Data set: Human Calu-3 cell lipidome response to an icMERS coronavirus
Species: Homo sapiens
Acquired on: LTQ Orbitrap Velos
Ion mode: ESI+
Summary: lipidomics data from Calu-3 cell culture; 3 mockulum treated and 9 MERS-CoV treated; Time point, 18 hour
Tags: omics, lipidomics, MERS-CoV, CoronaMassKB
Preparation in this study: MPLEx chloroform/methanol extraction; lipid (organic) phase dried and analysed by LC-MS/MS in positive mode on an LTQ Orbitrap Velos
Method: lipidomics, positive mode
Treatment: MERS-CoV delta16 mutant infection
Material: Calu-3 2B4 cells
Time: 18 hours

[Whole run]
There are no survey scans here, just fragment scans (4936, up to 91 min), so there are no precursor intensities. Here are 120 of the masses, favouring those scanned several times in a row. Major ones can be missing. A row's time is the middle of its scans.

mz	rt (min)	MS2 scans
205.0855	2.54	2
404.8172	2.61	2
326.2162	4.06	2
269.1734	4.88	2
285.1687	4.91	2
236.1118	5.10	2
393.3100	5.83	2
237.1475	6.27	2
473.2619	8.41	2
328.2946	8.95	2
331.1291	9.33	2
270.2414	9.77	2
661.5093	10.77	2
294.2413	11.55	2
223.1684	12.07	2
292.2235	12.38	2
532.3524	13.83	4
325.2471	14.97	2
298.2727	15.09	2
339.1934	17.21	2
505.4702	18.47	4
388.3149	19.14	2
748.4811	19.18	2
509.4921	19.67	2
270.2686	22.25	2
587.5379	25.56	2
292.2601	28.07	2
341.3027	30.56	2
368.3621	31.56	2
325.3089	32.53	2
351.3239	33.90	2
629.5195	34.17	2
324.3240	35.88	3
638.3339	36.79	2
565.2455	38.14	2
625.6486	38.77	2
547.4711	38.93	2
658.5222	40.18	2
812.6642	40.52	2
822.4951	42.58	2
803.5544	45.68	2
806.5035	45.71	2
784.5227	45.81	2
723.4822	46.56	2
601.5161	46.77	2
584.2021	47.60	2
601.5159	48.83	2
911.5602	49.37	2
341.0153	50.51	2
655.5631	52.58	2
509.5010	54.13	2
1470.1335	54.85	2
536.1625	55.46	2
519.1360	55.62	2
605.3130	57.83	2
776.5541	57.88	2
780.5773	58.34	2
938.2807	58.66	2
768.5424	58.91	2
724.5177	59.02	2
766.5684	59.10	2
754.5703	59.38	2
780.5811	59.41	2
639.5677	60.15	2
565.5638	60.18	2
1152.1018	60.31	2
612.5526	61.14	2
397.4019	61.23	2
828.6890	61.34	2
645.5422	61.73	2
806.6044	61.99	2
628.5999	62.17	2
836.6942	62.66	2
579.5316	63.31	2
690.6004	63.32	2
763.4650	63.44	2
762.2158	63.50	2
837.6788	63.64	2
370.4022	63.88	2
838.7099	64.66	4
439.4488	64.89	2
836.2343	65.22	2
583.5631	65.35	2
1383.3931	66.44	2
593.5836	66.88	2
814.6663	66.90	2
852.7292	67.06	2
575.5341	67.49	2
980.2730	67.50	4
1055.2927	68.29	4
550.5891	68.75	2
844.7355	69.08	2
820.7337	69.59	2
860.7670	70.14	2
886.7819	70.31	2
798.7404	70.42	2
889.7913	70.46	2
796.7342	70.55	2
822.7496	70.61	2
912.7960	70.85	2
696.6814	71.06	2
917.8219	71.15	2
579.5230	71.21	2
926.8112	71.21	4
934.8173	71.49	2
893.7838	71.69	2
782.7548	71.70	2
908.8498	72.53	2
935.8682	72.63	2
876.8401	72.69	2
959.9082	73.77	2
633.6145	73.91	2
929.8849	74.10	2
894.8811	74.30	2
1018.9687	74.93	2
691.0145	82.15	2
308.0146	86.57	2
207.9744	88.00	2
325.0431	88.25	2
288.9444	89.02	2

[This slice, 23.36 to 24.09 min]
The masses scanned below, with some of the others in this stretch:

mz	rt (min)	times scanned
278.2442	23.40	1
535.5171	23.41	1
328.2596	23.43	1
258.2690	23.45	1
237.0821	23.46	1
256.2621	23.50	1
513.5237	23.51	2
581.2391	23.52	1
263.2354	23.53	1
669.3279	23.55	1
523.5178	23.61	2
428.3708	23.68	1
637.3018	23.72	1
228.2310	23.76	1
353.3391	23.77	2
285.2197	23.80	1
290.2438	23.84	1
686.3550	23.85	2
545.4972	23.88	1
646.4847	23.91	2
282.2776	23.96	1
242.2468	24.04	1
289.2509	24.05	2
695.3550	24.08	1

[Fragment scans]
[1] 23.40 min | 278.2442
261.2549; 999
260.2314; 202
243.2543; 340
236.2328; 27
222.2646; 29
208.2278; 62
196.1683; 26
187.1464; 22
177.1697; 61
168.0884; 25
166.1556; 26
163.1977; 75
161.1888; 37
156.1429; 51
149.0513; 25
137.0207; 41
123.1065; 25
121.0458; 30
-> Ion formula probably C16H33NNaO+. Another ion of the same compound would help confirm this. Much of the strong signal is not assigned to this ion.

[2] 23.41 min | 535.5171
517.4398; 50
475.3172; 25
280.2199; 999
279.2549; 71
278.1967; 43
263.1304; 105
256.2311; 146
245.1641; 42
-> Ion formula probably C34H67N2O2+. Another ion of the same compound would help confirm this.

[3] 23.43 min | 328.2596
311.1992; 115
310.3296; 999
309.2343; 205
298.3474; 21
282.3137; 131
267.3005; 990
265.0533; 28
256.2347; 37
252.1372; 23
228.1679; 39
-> Ion formula C20H35NNaO+; adduct and structure open. Another ion of the same compound would help confirm this. Much of the strong signal is not assigned to this ion.

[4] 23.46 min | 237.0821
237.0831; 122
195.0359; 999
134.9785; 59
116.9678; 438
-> Likely inorganic or metal-containing ion. Estimated probability 0.93.

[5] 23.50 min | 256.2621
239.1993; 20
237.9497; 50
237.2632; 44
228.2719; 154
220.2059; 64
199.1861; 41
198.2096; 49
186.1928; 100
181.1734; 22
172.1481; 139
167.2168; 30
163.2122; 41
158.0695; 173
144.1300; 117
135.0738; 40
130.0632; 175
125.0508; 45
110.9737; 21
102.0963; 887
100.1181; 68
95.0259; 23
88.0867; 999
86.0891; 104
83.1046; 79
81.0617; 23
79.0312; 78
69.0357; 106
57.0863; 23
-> Ion formula probably C16H34NO+. Much of the strong signal is not assigned to this ion.

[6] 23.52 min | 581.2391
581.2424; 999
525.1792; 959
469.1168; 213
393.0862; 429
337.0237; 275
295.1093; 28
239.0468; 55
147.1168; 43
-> Losses from the precursor: C4H8 to 525.1792. Formula candidates: C23H42NaO15+ 0.37; C29H43O8P2+ 0.13. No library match.

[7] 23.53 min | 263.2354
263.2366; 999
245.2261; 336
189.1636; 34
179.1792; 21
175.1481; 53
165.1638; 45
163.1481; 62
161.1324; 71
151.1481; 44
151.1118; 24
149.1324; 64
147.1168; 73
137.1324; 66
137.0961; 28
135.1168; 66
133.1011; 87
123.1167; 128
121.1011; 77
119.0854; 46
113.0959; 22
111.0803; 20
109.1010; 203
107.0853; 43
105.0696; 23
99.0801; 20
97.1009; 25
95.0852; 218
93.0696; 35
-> Ion formula C18H31O+; adduct and structure open. Estimated probability 1.00. Likely class: Fatty Acyls.
Annotated peaks:
93.0696 C7H9+ (C11H22O lost)
95.0852 C7H11+ (C11H20O lost)
97.1009 C7H13+ (C11H18O lost)
99.0801 C6H11O+ (C12H20 lost)
105.0696 C8H9+ (C10H22O lost)
107.0853 C8H11+ (C10H20O lost)
109.1010 C8H13+ (C10H18O lost)
111.0803 C7H11O+ (C11H20 lost)
113.0959 C7H13O+ (C11H18 lost)
119.0854 C9H11+ (C9H20O lost)
121.1011 C9H13+ (C9H18O lost)
123.1167 C9H15+ (C9H16O lost)
133.1011 C10H13+ (C8H18O lost)
135.1168 C10H15+ (C8H16O lost)
137.0961 C9H13O+ (C9H18 lost)
137.1324 C10H17+ (C8H14O lost)
147.1168 C11H15+ (C7H16O lost)
149.1324 C11H17+ (C7H14O lost)
151.1118 C10H15O+ (C8H16 lost)
151.1481 C11H19+ (C7H12O lost)
161.1324 C12H17+ (C6H14O lost)
163.1481 C12H19+ (C6H12O lost)
165.1638 C12H21+ (C6H10O lost)
175.1481 C13H19+ (C5H12O lost)
179.1792 C13H23+ (C5H8O lost)
189.1636 C14H21+ (C4H10O lost)
245.2261 C18H29+ (H2O lost)
263.2366 precursor

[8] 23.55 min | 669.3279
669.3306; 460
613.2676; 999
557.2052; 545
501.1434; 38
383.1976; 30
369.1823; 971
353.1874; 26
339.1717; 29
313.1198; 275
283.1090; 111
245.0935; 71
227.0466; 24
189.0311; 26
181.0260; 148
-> Losses from the precursor: C4H8 to 613.2676. Formula candidates: C41H46N2NaO5+ 0.14. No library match.

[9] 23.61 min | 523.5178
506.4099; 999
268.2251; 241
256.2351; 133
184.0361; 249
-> Ion formula probably C33H67N2O2+. A better scan would help confirm this. Much of the strong signal is not assigned to this ion.

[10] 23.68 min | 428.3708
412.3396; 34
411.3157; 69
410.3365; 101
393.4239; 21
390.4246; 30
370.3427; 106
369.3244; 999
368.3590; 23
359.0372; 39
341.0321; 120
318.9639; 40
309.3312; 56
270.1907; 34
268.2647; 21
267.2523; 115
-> Ion formula probably C25H50NO4+. Estimated probability 0.84.

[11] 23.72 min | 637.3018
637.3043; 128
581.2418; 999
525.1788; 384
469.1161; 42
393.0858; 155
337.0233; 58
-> Losses from the precursor: C4H8 to 581.2418. Formula candidates: C27H50NaO15+ 0.68. Top candidate: [M+Na]+ of C27H50O15. Assuming C27H50NaO15+: assigned product ions: 581.2418 C23H42NaO15+, 525.1788 C19H34NaO15+, 469.1161 C15H26NaO15+, 393.0858 C11H21O15+. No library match.

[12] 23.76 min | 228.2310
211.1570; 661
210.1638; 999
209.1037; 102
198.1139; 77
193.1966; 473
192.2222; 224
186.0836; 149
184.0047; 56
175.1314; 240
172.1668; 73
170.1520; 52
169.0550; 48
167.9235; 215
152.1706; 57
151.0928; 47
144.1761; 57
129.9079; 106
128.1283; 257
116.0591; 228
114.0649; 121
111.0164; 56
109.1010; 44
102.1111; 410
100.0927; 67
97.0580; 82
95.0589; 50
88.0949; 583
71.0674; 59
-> Ion formula probably C14H30NO+. Much of the strong signal is not assigned to this ion.

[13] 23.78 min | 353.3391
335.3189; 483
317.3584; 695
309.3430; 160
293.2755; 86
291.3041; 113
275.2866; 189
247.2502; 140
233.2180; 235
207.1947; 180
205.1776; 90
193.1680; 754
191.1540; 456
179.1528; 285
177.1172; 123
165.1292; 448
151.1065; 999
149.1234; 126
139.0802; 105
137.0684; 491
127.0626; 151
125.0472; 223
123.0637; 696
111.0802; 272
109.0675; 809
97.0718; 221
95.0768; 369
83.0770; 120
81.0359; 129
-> Ion formula C23H45O2+; adduct and structure open. A better scan would help confirm this. Much of the strong signal is not assigned to this ion.

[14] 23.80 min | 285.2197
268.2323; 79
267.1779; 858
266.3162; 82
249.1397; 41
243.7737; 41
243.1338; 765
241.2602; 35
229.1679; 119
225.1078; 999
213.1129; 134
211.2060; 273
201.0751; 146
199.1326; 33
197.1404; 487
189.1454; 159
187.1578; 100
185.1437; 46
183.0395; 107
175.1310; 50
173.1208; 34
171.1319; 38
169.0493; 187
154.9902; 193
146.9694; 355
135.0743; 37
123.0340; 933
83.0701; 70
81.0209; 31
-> Ion formula C20H29O+; adduct and structure open. A better scan would help confirm this. Much of the strong signal is not assigned to this ion.

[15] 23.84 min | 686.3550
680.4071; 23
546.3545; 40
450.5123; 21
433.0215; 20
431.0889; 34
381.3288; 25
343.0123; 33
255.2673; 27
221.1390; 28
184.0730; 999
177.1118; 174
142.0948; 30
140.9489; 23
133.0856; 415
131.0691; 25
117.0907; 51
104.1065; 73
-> Small ions: 133.0856 C6H13O3+, 117.0907 C6H13O2+, 104.1065 C5H14NO+. Possible markers: 133.0856 (polyethylene glycol unit). No confident formula. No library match.

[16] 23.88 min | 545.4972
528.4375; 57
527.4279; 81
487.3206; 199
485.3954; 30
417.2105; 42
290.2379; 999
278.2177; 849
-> Ion formula probably C33H66N2NaO2+. Another ion of the same compound would help confirm this.

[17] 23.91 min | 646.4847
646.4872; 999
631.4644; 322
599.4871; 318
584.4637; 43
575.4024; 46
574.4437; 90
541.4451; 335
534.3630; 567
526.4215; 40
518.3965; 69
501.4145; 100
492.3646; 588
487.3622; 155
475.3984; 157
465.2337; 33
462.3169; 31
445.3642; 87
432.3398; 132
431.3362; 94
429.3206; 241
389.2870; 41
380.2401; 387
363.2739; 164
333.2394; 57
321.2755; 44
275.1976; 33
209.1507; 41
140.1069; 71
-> Small ions: 140.1069 C8H14NO+. Formula candidates: C35H68NO9+ 0.44. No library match.

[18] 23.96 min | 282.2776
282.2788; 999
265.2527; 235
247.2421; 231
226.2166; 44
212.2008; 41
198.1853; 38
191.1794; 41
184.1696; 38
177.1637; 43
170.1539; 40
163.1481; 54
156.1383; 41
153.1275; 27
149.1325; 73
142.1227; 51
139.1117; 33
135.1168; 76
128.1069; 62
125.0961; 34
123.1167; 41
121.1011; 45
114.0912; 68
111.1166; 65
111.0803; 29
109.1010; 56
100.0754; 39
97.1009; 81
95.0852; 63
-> Tentatively the lipid FA 18:1 amide (C18H35NO, [M+H]+). Estimated probability 0.61.
Annotated peaks:
95.0852 C7H11+ (C11H25NO lost)
97.1009 C7H13+ (C11H23NO lost)
100.0754 C5H10NO+ (C13H26 lost)
109.1010 C8H13+ (C10H23NO lost)
111.0803 C7H11O+ (C11H25N lost)
111.1166 C8H15+ (C10H21NO lost)
114.0912 C6H12NO+ (C12H24 lost)
121.1011 C9H13+
123.1167 C9H15+ (C9H21NO lost)
125.0961 C8H13O+ (C10H23N lost)
128.1069 C7H14NO+ (C11H22 lost)
135.1168 C10H15+
139.1117 C9H15O+ (C9H21N lost)
142.1227 C8H16NO+ (C10H20 lost)
149.1325 C11H17+
153.1275 C10H17O+ (C8H19N lost)
156.1383 C9H18NO+ (C9H18 lost)
170.1539 C10H20NO+ (C8H16 lost)
184.1696 C11H22NO+ (C7H14 lost)
198.1853 C12H24NO+ (C6H12 lost)
212.2008 C13H26NO+ (C5H10 lost)
226.2166 C14H28NO+ (C4H8 lost)
247.2421 C18H31+ (H2O + NH3 lost)
265.2527 C18H33O+ (NH3 lost)
282.2788 precursor

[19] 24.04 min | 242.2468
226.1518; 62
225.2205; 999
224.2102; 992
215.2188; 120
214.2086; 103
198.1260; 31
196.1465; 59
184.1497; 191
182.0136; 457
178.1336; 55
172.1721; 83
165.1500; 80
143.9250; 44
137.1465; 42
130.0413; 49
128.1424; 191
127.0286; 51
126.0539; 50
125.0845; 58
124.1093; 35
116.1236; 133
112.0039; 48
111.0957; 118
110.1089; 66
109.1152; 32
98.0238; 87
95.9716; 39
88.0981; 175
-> Ion formula probably C15H32NO+. Much of the strong signal is not assigned to this ion.

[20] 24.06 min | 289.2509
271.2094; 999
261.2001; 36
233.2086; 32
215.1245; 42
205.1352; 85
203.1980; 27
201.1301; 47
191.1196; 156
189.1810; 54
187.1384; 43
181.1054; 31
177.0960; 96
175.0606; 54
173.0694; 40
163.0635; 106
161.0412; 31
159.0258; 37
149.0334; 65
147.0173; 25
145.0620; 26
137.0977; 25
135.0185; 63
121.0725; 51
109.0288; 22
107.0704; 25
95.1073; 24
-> Ion formula C20H33O+; adduct and structure open. A better scan would help confirm this. Much of the strong signal is not assigned to this ion.

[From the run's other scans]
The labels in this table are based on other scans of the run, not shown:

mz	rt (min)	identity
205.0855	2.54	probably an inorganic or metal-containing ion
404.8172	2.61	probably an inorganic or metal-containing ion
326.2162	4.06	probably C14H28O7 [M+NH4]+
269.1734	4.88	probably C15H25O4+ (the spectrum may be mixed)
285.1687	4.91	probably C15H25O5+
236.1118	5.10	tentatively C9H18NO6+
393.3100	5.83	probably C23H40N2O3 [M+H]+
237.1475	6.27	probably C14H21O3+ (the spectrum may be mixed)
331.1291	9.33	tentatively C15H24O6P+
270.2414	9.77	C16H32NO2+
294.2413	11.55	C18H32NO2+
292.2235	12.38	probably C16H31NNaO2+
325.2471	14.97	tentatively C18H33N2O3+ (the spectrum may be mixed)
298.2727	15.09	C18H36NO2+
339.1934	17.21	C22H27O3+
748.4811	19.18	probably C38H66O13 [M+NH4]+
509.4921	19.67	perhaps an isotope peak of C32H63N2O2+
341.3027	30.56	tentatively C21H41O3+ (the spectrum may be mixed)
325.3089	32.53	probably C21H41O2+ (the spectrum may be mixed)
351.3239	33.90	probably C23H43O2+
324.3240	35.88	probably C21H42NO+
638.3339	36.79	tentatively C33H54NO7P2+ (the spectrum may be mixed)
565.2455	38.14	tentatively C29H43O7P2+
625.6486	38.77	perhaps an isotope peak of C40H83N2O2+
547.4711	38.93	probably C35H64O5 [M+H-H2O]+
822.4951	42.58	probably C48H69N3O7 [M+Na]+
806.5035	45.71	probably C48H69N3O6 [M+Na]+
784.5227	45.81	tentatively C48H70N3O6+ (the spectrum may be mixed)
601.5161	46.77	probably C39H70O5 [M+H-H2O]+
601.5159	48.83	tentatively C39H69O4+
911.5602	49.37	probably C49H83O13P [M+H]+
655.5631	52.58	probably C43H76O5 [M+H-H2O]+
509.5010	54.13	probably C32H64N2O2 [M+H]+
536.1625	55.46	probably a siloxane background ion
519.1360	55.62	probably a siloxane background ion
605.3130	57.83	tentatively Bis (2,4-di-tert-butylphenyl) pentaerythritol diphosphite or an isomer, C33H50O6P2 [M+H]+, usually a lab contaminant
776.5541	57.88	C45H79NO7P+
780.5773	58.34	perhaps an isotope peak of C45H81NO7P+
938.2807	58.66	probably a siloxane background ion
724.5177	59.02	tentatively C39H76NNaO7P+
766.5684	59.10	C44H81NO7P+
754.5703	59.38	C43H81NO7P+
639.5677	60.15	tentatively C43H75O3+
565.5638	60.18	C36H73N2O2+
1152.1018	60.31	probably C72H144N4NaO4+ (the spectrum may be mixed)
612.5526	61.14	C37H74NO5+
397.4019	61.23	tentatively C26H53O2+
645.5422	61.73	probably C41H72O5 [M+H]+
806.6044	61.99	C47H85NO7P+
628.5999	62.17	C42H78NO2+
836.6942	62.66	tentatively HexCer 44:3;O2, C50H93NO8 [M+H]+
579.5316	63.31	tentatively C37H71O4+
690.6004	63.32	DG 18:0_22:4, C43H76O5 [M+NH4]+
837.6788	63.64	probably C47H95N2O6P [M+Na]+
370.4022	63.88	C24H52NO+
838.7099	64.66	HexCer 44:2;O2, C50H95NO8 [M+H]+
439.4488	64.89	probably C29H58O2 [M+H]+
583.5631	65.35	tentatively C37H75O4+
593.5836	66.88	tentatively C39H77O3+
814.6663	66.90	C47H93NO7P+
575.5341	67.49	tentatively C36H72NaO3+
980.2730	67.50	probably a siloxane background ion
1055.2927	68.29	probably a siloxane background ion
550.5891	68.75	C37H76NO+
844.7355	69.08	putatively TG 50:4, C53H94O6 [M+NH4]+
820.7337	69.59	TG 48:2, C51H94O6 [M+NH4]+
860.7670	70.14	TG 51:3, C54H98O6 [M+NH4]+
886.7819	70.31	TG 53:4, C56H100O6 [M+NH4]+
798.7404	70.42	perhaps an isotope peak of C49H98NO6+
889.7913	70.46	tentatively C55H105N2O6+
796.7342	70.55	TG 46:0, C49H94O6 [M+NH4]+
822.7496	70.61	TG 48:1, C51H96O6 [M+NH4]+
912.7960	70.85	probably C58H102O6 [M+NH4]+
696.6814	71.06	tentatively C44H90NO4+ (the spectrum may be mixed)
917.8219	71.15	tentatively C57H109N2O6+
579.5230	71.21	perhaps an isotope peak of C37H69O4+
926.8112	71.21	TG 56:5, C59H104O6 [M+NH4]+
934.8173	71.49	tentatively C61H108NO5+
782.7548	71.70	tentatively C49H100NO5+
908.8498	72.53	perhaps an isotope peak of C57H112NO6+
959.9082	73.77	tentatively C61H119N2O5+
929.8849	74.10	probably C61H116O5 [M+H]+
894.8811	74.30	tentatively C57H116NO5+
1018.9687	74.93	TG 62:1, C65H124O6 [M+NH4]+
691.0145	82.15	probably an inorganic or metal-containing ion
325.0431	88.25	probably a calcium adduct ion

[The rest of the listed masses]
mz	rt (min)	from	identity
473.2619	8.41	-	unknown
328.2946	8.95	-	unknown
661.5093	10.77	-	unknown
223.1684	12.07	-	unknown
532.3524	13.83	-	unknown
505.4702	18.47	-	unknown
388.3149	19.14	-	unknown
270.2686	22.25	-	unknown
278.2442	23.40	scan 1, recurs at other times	tentatively C16H33NNaO+ (the spectrum may be mixed) (perhaps background, or a peak's tail)
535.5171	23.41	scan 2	tentatively C34H67N2O2+
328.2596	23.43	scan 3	probably C20H35NNaO+ (the spectrum may be mixed)
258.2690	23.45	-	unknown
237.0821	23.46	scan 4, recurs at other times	probably an inorganic or metal-containing ion (perhaps background, or a peak's tail)
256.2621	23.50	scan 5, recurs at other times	tentatively C16H34NO+ (the spectrum may be mixed) (perhaps background, or a peak's tail)
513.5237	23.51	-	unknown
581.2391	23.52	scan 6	unknown
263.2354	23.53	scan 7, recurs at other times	C18H31O+ (perhaps background, or a peak's tail)
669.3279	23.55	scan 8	unknown
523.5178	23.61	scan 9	tentatively C33H67N2O2+ (the spectrum may be mixed)
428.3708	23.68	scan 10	tentatively C25H50NO4+
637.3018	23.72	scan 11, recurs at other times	unknown (perhaps background, or a peak's tail)
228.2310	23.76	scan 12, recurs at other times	tentatively C14H30NO+ (the spectrum may be mixed) (perhaps background, or a peak's tail)
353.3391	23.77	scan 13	probably C23H45O2+ (the spectrum may be mixed)
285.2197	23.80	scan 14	probably C20H29O+ (the spectrum may be mixed)
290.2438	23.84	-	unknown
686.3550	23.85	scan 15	unknown
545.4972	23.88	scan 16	tentatively C33H66N2NaO2+
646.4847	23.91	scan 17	unknown
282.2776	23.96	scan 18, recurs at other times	tentatively FA 18:1 amide, C18H35NO [M+H]+, usually a lab contaminant (perhaps background, or a peak's tail)
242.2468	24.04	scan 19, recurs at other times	tentatively C15H32NO+ (the spectrum may be mixed) (perhaps background, or a peak's tail)
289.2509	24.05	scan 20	probably C20H33O+ (the spectrum may be mixed)
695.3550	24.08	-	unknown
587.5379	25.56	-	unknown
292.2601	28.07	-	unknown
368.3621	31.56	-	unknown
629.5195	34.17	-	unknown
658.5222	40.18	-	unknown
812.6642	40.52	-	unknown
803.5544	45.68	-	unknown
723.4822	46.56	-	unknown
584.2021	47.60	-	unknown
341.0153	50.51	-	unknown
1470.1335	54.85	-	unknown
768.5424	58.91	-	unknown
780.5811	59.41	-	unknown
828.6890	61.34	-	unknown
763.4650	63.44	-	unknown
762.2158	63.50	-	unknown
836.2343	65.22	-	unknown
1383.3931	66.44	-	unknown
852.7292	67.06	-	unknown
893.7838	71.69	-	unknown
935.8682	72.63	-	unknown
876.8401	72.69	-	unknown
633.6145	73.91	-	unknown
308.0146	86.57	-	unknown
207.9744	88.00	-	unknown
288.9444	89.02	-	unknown